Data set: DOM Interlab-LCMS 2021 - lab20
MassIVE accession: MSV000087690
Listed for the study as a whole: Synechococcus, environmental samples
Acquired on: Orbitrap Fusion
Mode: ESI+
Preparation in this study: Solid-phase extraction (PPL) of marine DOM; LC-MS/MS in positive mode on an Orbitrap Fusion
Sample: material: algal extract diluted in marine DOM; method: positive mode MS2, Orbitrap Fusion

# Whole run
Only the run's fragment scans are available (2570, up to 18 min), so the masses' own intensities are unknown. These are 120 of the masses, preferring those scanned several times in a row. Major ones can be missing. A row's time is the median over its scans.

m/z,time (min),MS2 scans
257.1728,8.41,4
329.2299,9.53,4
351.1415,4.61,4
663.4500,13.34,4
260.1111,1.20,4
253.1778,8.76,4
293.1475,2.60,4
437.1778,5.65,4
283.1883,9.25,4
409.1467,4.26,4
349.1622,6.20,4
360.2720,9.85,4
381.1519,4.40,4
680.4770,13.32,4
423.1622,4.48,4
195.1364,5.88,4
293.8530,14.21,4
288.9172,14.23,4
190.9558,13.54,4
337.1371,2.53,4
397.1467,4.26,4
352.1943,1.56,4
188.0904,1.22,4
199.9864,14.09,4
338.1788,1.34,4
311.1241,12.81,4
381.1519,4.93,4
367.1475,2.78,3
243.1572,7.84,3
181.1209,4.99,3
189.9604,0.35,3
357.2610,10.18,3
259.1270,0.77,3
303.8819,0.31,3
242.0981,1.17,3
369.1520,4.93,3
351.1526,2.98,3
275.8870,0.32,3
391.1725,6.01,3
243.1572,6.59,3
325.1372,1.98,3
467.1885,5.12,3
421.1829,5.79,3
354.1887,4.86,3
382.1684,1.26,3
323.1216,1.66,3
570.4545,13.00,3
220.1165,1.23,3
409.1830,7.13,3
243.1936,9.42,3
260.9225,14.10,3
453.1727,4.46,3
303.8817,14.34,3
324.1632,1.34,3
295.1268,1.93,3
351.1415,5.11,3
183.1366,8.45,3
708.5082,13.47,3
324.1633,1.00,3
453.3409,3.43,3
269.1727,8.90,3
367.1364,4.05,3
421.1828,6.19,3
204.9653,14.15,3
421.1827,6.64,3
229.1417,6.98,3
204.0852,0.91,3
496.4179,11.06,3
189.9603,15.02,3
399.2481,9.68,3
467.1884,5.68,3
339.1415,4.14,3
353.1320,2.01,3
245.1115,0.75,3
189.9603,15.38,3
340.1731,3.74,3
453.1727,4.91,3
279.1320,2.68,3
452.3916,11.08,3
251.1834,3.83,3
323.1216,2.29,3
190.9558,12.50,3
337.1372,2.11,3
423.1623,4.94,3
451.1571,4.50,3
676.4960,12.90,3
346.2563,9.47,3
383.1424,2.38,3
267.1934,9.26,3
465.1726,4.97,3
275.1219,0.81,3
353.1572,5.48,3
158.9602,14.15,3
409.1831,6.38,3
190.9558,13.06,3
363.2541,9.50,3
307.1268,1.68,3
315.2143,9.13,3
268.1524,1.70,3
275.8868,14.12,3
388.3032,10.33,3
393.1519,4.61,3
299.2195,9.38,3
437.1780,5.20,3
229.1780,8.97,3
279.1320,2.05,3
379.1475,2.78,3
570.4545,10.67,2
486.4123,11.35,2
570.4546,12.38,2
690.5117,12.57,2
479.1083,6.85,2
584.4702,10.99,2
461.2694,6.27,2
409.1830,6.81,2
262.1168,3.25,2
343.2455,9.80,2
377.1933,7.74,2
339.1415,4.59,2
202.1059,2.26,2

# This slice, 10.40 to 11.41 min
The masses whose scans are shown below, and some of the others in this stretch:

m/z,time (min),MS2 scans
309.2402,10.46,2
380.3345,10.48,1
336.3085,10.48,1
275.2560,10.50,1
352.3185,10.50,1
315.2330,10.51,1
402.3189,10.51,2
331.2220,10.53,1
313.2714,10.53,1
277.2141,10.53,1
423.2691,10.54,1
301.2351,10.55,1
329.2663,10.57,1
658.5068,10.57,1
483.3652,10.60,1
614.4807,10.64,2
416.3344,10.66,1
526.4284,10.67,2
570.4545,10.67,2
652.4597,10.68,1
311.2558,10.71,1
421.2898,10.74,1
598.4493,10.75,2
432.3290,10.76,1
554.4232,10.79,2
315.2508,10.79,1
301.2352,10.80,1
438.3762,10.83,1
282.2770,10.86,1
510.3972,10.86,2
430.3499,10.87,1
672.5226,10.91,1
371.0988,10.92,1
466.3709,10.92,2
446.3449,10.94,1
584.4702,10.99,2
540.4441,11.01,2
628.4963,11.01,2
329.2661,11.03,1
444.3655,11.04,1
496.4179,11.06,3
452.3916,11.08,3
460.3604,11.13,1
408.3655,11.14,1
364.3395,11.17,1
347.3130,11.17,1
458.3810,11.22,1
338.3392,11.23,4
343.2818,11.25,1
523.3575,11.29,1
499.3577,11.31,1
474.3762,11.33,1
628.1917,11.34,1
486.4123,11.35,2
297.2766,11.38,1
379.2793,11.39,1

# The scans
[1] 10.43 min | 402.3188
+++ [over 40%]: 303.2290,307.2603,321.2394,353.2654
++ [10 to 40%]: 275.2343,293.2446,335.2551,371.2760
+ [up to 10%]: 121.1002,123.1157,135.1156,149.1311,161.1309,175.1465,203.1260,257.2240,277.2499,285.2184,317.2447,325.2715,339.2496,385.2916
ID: C22H44NO5+; most likely C22H40O5 as [M+NH4]+. No structure assigned.
Peaks: 121.1002 C9H13+; 123.1157 C9H15+; 135.1156 C10H15+; 149.1311 C11H17+; 161.1309 C12H17+; 175.1465 C13H19+; 203.1260 C10H19O4+; 257.2240 C19H29+; 275.2343 C19H31O+; 277.2499 C19H33O+; 285.2184 C20H29O+; 293.2446 C19H33O2+; 303.2290 C20H31O2+; 307.2603 C20H35O2+; 317.2447 C21H33O2+; 321.2394 C20H33O3+; 325.2715 C20H37O3+ (loss of C2H7NO2); 335.2551 C21H35O3+; 339.2496 C20H35O4+; 353.2654 C21H37O4+; 371.2760 C21H39O5+ (loss of CH5N); 385.2916 C22H41O5+ (loss of NH3)

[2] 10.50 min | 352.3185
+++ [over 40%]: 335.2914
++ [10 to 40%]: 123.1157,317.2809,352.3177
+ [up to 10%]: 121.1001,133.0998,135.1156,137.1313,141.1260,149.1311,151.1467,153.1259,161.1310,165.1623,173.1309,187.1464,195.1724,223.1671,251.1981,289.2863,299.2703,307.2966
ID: Ion formula C22H42NO2+; adduct and structure open.
Peaks: 121.1001 C9H13+; 123.1157 C9H15+; 135.1156 C10H15+; 137.1313 C10H17+; 149.1311 C11H17+; 151.1467 C11H19+; 153.1259 C10H17O+; 161.1310 C12H17+; 299.2703 C22H35+ (loss of 2 H2O + NH3); 307.2966 C21H39O+ (loss of CH3NO); 317.2809 C22H37O+ (loss of H2O + NH3); 335.2914 C22H39O2+ (loss of NH3); 352.3177 C22H42NO2+ (precursor)

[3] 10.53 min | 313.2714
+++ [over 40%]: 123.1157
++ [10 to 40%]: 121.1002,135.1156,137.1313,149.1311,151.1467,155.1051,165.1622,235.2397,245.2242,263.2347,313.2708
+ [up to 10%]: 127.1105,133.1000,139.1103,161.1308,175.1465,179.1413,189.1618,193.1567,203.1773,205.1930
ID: C19H37O3+; most likely C19H36O3 as [M+H]+. No structure assigned. Class: Fatty Acyls.
Peaks: 121.1002 C9H13+; 123.1157 C9H15+; 127.1105 C8H15O+; 133.1000 C10H13+; 135.1156 C10H15+; 137.1313 C10H17+; 139.1103 C9H15O+; 149.1311 C11H17+; 151.1467 C11H19+; 155.1051 C9H15O2+; 161.1308 C12H17+; 165.1622 C12H21+; 235.2397 C17H31+ (loss of C2H6O3); 245.2242 C18H29+; 263.2347 C18H31O+; 313.2708 C19H37O3+ (precursor)

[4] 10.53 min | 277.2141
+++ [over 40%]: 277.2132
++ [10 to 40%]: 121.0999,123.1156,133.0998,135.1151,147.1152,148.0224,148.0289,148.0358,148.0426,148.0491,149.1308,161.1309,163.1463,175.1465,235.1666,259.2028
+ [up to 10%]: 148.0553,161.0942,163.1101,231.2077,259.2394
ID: Ion formula C18H29O2+; adduct and structure open.
Peaks: 121.0999 C9H13+; 123.1156 C9H15+; 133.0998 C10H13+; 135.1151 C10H15+; 147.1152 C11H15+; 149.1308 C11H17+; 161.0942 C11H13O+; 161.1309 C12H17+; 163.1101 C11H15O+; 163.1463 C12H19+; 175.1465 C13H19+; 231.2077 C17H27+ (loss of CH2O2); 235.1666 C15H23O2+ (loss of C3H6); 259.2028 C18H27O+ (loss of H2O); 277.2132 C18H29O2+ (precursor)

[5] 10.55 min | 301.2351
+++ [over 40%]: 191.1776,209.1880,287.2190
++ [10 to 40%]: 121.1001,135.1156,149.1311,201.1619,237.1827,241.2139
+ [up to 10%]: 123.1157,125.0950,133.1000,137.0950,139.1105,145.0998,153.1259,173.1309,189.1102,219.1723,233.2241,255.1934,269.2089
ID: C17H33O4+; most likely C17H32O4 as [M+H]+. No structure assigned.
Peaks: 121.1001 C9H13+; 123.1157 C9H15+; 125.0950 C8H13O+; 135.1156 C10H15+; 137.0950 C9H13O+; 139.1105 C9H15O+; 145.0998 C11H13+; 149.1311 C11H17+; 153.1259 C10H17O+; 191.1776 C14H23+; 201.1619 C15H21+; 209.1880 C14H25O+ (loss of C3H8O3); 219.1723 C15H23O+; 237.1827 C15H25O2+; 241.2139 C15H29O2+ (loss of C2H4O2); 255.1934 C15H27O3+ (loss of C2H6O); 287.2190 C16H31O4+ (loss of CH2)

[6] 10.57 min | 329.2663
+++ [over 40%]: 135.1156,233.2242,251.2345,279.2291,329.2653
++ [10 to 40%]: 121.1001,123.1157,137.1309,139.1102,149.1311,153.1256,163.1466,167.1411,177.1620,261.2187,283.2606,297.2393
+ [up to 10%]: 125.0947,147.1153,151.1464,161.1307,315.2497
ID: C19H37O4+; most likely C19H36O4 as [M+H]+. No structure assigned.
Peaks: 121.1001 C9H13+; 123.1157 C9H15+; 125.0947 C8H13O+; 135.1156 C10H15+; 137.1309 C10H17+; 139.1102 C9H15O+; 147.1153 C11H15+; 149.1311 C11H17+; 151.1464 C11H19+; 153.1256 C10H17O+; 161.1307 C12H17+; 163.1466 C12H19+; 167.1411 C11H19O+; 177.1620 C13H21+; 233.2242 C17H29+; 251.2345 C17H31O+ (loss of C2H6O3); 261.2187 C18H29O+; 279.2291 C18H31O2+; 283.2606 C18H35O2+ (loss of CH2O2); 297.2393 C18H33O3+ (loss of CH4O); 315.2497 C18H35O4+ (loss of CH2); 329.2653 C19H37O4+ (precursor)

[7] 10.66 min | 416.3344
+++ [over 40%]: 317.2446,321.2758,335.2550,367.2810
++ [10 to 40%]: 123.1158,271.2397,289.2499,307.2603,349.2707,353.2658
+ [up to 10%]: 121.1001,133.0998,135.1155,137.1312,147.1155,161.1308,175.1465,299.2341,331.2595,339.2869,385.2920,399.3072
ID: Ion formula C23H46NO5+; adduct and structure open.
Peaks: 121.1001 C9H13+; 123.1158 C9H15+; 133.0998 C10H13+; 135.1155 C10H15+; 137.1312 C10H17+; 147.1155 C11H15+; 161.1308 C12H17+; 175.1465 C13H19+; 271.2397 C20H31+; 289.2499 C20H33O+; 299.2341 C21H31O+; 307.2603 C20H35O2+; 317.2446 C21H33O2+; 321.2758 C21H37O2+; 331.2595 C22H35O2+; 335.2550 C21H35O3+; 339.2869 C21H39O3+ (loss of C2H7NO2); 349.2707 C22H37O3+; 353.2658 C21H37O4+; 367.2810 C22H39O4+; 385.2920 C22H41O5+ (loss of CH5N); 399.3072 C23H43O5+ (loss of NH3)

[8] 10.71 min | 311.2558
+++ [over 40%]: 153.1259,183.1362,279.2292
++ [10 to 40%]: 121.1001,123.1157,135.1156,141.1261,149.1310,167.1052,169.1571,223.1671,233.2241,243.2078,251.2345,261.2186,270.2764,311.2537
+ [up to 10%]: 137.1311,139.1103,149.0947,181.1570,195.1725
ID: Lipid FA 18:2;O methyl ester (C19H34O3, [M+H]+); chains and positions are not fixed.
Peaks: 121.1001 C9H13+; 123.1157 C9H15+; 135.1156 C10H15+; 137.1311 C10H17+; 139.1103 C9H15O+; 141.1261 C9H17O+; 149.0947 C10H13O+; 149.1310 C11H17+; 153.1259 C10H17O+; 167.1052 C10H15O2+; 169.1571 C11H21O+; 181.1570 C12H21O+; 183.1362 C11H19O2+; 195.1725 C13H23O+; 223.1671 C14H23O2+ (loss of C5H12O); 233.2241 C17H29+ (loss of C2H6O3); 243.2078 C18H27+; 251.2345 C17H31O+ (loss of C2H4O2); 261.2186 C18H29O+; 279.2292 C18H31O2+ (loss of CH4O); 311.2537 C19H35O3+ (precursor)

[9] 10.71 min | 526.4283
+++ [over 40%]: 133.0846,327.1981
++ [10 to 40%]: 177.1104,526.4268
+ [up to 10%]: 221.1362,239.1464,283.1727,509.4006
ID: C27H60NO8+; most likely C27H56O8 as [M+NH4]+. No structure assigned. Class: Organooxygen compounds.
Peaks: 239.1464 C10H23O6+; 283.1727 C12H27O7+; 327.1981 C14H31O8+; 509.4006 C27H57O8+ (loss of NH3); 526.4268 C27H60NO8+ (precursor)

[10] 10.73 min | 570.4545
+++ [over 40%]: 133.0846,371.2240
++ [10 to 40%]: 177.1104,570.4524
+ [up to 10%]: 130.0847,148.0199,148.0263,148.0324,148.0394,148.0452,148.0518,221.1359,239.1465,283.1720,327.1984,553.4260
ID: C29H64NO9+; most likely C29H60O9 as [M+NH4]+. No structure assigned. A better scan would help confirm this.
Ranked candidates for C29H60O9 [M+NH4]+: CCCCCCCCCCCC(C)OCCOCCOCCOCCOCCOCCOCCOCCO (0.19); CCCCCCCCCCCCCOCCOCCOCCOCCOCCOCCOCCOCCO (0.05); other (0.76)
Peaks: 133.0846 C6H13O3+; 177.1104 C8H17O4+; 221.1359 C10H21O5+; 283.1720 C12H27O7+; 327.1984 C14H31O8+; 371.2240 C16H35O9+; 553.4260 C29H61O9+ (loss of NH3); 570.4524 C29H64NO9+ (precursor)

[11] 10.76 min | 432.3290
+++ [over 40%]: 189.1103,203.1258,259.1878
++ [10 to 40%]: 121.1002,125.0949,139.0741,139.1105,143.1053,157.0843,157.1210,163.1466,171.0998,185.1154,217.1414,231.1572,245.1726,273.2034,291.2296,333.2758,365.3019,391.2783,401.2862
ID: Best ion formula, uncertain: C23H46NO6+.
Peaks: 121.1002 C9H13+; 125.0949 C8H13O+; 139.0741 C8H11O2+; 139.1105 C9H15O+; 143.1053 C8H15O2+; 157.0843 C8H13O3+; 157.1210 C9H17O2+; 163.1466 C12H19+; 171.0998 C9H15O3+; 185.1154 C10H17O3+; 189.1103 C9H17O4+; 203.1258 C10H19O4+; 217.1414 C11H21O4+; 231.1572 C12H23O4+; 245.1726 C13H25O4+; 259.1878 C14H27O4+; 273.2034 C15H29O4+; 333.2758 C22H37O2+; 401.2862 C22H41O6+ (loss of CH5N)

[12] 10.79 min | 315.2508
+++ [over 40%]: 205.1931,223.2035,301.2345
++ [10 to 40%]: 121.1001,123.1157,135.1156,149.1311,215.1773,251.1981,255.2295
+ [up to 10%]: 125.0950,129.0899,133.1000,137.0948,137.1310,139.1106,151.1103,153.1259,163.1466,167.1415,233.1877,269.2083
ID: C18H35O4+; most likely C18H34O4 as [M+H]+. No structure assigned.
Peaks: 121.1001 C9H13+; 123.1157 C9H15+; 125.0950 C8H13O+; 133.1000 C10H13+; 135.1156 C10H15+; 139.1106 C9H15O+; 149.1311 C11H17+; 151.1103 C10H15O+; 153.1259 C10H17O+; 163.1466 C12H19+; 205.1931 C15H25+; 215.1773 C16H23+; 223.2035 C15H27O+ (loss of C3H8O3); 233.1877 C16H25O+; 251.1981 C16H27O2+; 255.2295 C16H31O2+ (loss of C2H4O2); 269.2083 C16H29O3+ (loss of C2H6O); 301.2345 C17H33O4+ (loss of CH2)

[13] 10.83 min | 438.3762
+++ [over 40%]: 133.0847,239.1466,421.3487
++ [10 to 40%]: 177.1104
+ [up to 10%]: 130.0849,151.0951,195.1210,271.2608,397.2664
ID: C23H52NO6+; most likely C23H48O6 as [M+NH4]+. No structure assigned. Class: Organooxygen compounds.
Ranked candidates for C23H48O6 [M+NH4]+: 2-[2-[2-[2-(2-tridecoxyethoxy)ethoxy]ethoxy]ethoxy]ethanol, CCCCCCCCCCCCCOCCOCCOCCOCCOCCO (0.20); CCCCCCCCCCCC(C)OCCOCCOCCOCCOCCO (in silico) (0.08); CC(C)CC(C)CCCC(C)CCOCCOCCOCCOCCOCCO (0.03); other (0.69)
Peaks: 151.0951 C6H15O4+; 195.1210 C8H19O5+; 239.1466 C10H23O6+; 421.3487 C23H49O6+ (loss of NH3)

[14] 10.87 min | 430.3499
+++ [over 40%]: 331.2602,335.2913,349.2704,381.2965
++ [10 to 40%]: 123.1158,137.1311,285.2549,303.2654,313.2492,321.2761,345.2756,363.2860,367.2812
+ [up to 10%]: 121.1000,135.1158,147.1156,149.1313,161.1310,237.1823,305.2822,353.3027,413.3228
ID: C24H48NO5+; most likely C24H44O5 as [M+NH4]+. No structure assigned.
Peaks: 121.1000 C9H13+; 123.1158 C9H15+; 135.1158 C10H15+; 137.1311 C10H17+; 147.1156 C11H15+; 149.1313 C11H17+; 161.1310 C12H17+; 285.2549 C21H33+; 303.2654 C21H35O+; 313.2492 C22H33O+; 321.2761 C21H37O2+; 331.2602 C22H35O2+; 335.2913 C22H39O2+; 345.2756 C23H37O2+; 349.2704 C22H37O3+; 353.3027 C22H41O3+ (loss of C2H7NO2); 363.2860 C23H39O3+; 367.2812 C22H39O4+; 381.2965 C23H41O4+; 413.3228 C24H45O5+ (loss of NH3)

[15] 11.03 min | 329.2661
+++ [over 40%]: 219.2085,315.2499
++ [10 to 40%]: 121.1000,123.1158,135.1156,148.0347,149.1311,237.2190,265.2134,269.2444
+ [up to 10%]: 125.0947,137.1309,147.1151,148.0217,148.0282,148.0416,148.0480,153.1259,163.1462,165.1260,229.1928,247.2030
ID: C19H37O4+; most likely C19H36O4 as [M+H]+. No structure assigned.
Peaks: 121.1000 C9H13+; 123.1158 C9H15+; 125.0947 C8H13O+; 135.1156 C10H15+; 137.1309 C10H17+; 147.1151 C11H15+; 149.1311 C11H17+; 153.1259 C10H17O+; 163.1462 C12H19+; 165.1260 C11H17O+; 219.2085 C16H27+; 229.1928 C17H25+; 237.2190 C16H29O+ (loss of C3H8O3); 247.2030 C17H27O+; 265.2134 C17H29O2+; 269.2444 C17H33O2+ (loss of C2H4O2); 315.2499 C18H35O4+ (loss of CH2)

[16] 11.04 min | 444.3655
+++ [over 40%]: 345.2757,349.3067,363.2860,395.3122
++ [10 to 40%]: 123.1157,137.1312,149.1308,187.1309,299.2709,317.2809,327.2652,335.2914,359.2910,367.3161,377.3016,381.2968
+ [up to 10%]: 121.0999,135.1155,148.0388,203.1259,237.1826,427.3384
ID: C25H50NO5+; most likely C25H46O5 as [M+NH4]+. No structure assigned.
Peaks: 121.0999 C9H13+; 123.1157 C9H15+; 135.1155 C10H15+; 137.1312 C10H17+; 149.1308 C11H17+; 187.1309 C10H19O3+; 203.1259 C10H19O4+; 237.1826 C15H25O2+; 299.2709 C22H35+; 317.2809 C22H37O+; 327.2652 C23H35O+; 335.2914 C22H39O2+; 345.2757 C23H37O2+; 349.3067 C23H41O2+; 359.2910 C24H39O2+; 363.2860 C23H39O3+; 377.3016 C24H41O3+; 381.2968 C23H41O4+; 395.3122 C24H43O4+; 427.3384 C25H47O5+ (loss of NH3)

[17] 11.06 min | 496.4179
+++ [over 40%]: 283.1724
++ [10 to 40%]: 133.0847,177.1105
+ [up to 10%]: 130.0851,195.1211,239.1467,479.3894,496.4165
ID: C26H58NO7+; most likely C26H54O7 as [M+NH4]+. No structure assigned. Class: Organooxygen compounds.
Ranked candidates for C26H54O7 [M+NH4]+: 3,6,9,12,15,18-Hexaoxadotriacontan-1-ol, CCCCCCCCCCCCCCOCCOCCOCCOCCOCCOCCO (0.43); CCCCCCCCCCCCC(C)OCCOCCOCCOCCOCCOCCO (in silico) (0.07); other (0.50)
Peaks: 239.1467 C10H23O6+; 283.1724 C12H27O7+; 479.3894 C26H55O7+ (loss of NH3); 496.4165 C26H58NO7+ (precursor)

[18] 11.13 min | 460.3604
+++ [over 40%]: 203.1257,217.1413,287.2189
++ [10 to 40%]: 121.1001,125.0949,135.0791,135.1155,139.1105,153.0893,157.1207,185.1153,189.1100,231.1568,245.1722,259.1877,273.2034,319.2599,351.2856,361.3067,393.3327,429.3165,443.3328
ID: C25H50NO6+; most likely C25H46O6 as [M+NH4]+. No structure assigned.
Peaks: 121.1001 C9H13+; 125.0949 C8H13O+; 135.0791 C9H11O+; 135.1155 C10H15+; 139.1105 C9H15O+; 153.0893 C9H13O2+; 157.1207 C9H17O2+; 185.1153 C10H17O3+; 189.1100 C9H17O4+; 203.1257 C10H19O4+; 217.1413 C11H21O4+; 231.1568 C12H23O4+; 245.1722 C13H25O4+; 259.1877 C14H27O4+; 273.2034 C15H29O4+; 287.2189 C16H31O4+; 351.2856 C22H39O3+; 361.3067 C24H41O2+; 429.3165 C24H45O6+ (loss of CH5N); 443.3328 C25H47O6+ (loss of NH3)

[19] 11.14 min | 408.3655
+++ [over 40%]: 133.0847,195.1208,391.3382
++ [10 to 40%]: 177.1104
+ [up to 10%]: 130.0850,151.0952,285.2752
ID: C22H50NO5+; most likely C22H46O5 as [M+NH4]+. No structure assigned. Class: Organooxygen compounds.
Ranked candidates for C22H46O5 [M+NH4]+: 2-[2-[2-(2-tetradecoxyethoxy)ethoxy]ethoxy]ethanol, CCCCCCCCCCCCCCOCCOCCOCCOCCO (0.50); other (0.50)
Peaks: 151.0952 C6H15O4+; 195.1208 C8H19O5+; 391.3382 C22H47O5+ (loss of NH3)

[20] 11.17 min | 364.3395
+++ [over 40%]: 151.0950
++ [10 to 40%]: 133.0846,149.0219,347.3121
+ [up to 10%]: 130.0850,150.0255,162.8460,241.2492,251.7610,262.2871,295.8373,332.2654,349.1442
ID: C20H46NO4+; most likely C20H42O4 as [M+NH4]+. No structure assigned. Class: Organooxygen compounds.
Ranked candidates for C20H42O4 [M+NH4]+: 2-[2-(2-tetradecoxyethoxy)ethoxy]ethanol, CCCCCCCCCCCCCCOCCOCCOCCO (0.45); CCC(C)CCCCCCCCCCOCCOCCOCCO (in silico) (0.03); other (0.52)
Peaks: 151.0950 C6H15O4+; 347.3121 C20H43O4+ (loss of NH3)

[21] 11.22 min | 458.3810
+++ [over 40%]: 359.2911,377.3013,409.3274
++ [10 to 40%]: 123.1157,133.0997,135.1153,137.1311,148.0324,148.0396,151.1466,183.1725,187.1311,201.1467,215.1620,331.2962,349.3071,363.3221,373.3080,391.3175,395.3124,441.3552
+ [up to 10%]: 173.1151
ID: C26H52NO5+; most likely C26H48O5 as [M+NH4]+. No structure assigned.
Peaks: 123.1157 C9H15+; 133.0997 C10H13+; 135.1153 C10H15+; 137.1311 C10H17+; 151.1466 C11H19+; 173.1151 C9H17O3+; 183.1725 C12H23O+; 187.1311 C10H19O3+; 201.1467 C11H21O3+; 215.1620 C12H23O3+; 331.2962 C23H39O+; 349.3071 C23H41O2+; 359.2911 C24H39O2+; 363.3221 C24H43O2+; 377.3013 C24H41O3+; 391.3175 C25H43O3+; 395.3124 C24H43O4+; 409.3274 C25H45O4+

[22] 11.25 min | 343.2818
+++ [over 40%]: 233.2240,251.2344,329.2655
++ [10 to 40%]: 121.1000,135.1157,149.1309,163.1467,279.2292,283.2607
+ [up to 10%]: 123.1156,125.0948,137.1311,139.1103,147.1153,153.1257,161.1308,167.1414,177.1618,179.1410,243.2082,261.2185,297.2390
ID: C20H39O4+; most likely C20H38O4 as [M+H]+. No structure assigned.
Ranked candidates for C20H38O4 [M+H]+: Dimethyl octadecanedioate, COC(=O)CCCCCCCCCCCCCCCCC(=O)OC (0.06); other (0.94)
Peaks: 121.1000 C9H13+; 123.1156 C9H15+; 125.0948 C8H13O+; 135.1157 C10H15+; 137.1311 C10H17+; 139.1103 C9H15O+; 147.1153 C11H15+; 149.1309 C11H17+; 153.1257 C10H17O+; 161.1308 C12H17+; 163.1467 C12H19+; 167.1414 C11H19O+; 177.1618 C13H21+; 179.1410 C12H19O+; 233.2240 C17H29+; 243.2082 C18H27+; 251.2344 C17H31O+ (loss of C3H8O3); 261.2185 C18H29O+; 279.2292 C18H31O2+; 283.2607 C18H35O2+ (loss of C2H4O2); 297.2390 C18H33O3+ (loss of C2H6O); 329.2655 C19H37O4+ (loss of CH2)

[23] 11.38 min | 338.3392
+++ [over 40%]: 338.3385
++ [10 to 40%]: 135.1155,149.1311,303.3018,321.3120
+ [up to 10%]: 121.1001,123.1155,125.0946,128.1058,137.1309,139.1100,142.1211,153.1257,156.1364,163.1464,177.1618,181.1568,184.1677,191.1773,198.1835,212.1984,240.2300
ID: FA 22:1 amide, C22H43NO, [M+H]+ (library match). Double-bond position and branching are not determined. Compound class: fatty acid amide.
Peaks: 121.1001 C9H13+; 123.1155 C9H15+; 128.1058 C7H14NO+; 135.1155 C10H15+; 137.1309 C10H17+; 139.1100 C9H15O+; 142.1211 C8H16NO+; 149.1311 C11H17+; 153.1257 C10H17O+; 156.1364 C9H18NO+; 163.1464 C12H19+; 177.1618 C13H21+; 181.1568 C12H21O+; 184.1677 C11H22NO+; 198.1835 C12H24NO+; 212.1984 C13H26NO+; 240.2300 C15H30NO+ (loss of C7H14); 303.3018 C22H39+ (loss of H2O + NH3); 321.3120 C22H41O+ (loss of NH3); 338.3385 C22H44NO+ (precursor)

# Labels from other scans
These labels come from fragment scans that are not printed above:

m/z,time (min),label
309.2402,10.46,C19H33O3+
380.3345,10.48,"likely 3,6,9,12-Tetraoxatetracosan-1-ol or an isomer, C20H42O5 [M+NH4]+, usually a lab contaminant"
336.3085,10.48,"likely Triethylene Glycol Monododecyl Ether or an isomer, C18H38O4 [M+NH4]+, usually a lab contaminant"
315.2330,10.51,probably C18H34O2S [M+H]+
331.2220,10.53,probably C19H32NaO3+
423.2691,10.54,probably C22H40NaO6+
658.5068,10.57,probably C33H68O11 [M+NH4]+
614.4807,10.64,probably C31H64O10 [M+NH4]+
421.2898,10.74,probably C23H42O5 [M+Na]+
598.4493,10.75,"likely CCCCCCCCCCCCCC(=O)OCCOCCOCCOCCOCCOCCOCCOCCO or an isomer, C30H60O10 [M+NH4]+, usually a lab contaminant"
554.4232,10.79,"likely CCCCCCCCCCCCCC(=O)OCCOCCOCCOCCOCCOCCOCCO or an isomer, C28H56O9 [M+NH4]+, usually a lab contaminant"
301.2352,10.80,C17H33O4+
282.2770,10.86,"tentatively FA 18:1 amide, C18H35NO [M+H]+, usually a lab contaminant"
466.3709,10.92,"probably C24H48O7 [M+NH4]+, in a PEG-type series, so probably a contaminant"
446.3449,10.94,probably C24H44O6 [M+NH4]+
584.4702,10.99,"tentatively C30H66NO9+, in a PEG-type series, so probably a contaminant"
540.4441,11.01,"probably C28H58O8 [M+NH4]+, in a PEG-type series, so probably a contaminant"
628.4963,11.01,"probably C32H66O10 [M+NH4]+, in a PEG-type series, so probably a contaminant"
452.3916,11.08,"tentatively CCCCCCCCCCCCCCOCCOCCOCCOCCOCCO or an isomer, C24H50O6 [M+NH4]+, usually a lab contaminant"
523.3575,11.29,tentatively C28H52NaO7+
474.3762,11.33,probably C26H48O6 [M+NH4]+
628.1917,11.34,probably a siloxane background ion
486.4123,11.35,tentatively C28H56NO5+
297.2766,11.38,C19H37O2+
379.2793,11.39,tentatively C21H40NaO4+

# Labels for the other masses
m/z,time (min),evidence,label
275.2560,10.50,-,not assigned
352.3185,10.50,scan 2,C22H42NO2+
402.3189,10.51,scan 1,probably C22H40O5 [M+NH4]+
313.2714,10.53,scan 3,probably C19H36O3 [M+H]+
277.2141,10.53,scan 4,C18H29O2+
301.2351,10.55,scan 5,probably C17H32O4 [M+H]+
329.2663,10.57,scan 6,probably C19H36O4 [M+H]+
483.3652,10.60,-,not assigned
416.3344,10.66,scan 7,C23H46NO5+
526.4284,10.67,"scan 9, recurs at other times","probably C27H56O8 [M+NH4]+ (perhaps background, or a peak's tail)"
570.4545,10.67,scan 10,probably C29H60O9 [M+NH4]+
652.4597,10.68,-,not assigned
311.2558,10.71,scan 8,"FA 18:2;O methyl ester, C19H34O3 [M+H]+"
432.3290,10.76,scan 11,tentatively C23H46NO6+
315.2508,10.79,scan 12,probably C18H34O4 [M+H]+
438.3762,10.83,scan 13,probably C23H48O6 [M+NH4]+
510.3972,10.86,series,"likely a PEG-type polymer or detergent, one of a series with steps of C2H4O"
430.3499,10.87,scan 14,probably C24H44O5 [M+NH4]+
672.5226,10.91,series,"likely a PEG-type polymer or detergent, one of a series with steps of C2H4O"
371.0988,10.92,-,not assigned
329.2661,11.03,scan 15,probably C19H36O4 [M+H]+
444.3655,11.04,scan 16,probably C25H46O5 [M+NH4]+
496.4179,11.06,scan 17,"probably C26H54O7 [M+NH4]+, in a PEG-type series, so probably a contaminant"
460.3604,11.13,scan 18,probably C25H46O6 [M+NH4]+
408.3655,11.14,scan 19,"probably C22H46O5 [M+NH4]+, in a PEG-type series, so probably a contaminant"
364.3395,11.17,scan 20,"probably C20H42O4 [M+NH4]+, in a PEG-type series, so probably a contaminant"
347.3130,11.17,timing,"probably [M+H]+ of the molecule that gives 364.3395 (C20H42O4), in a PEG-type series, so probably a contaminant"
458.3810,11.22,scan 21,probably C26H48O5 [M+NH4]+
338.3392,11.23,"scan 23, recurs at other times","putatively FA 22:1 amide, C22H43NO [M+H]+, usually a lab contaminant (perhaps background, or a peak's tail)"
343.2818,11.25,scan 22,probably C20H38O4 [M+H]+
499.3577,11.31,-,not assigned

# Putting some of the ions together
- At 11.17 min, 2 masses probably come from one molecule, C20H42O4, in a PEG-type series, so probably a contaminant: 364.3395 [M+NH4]+ and 347.3130 [M+H]+.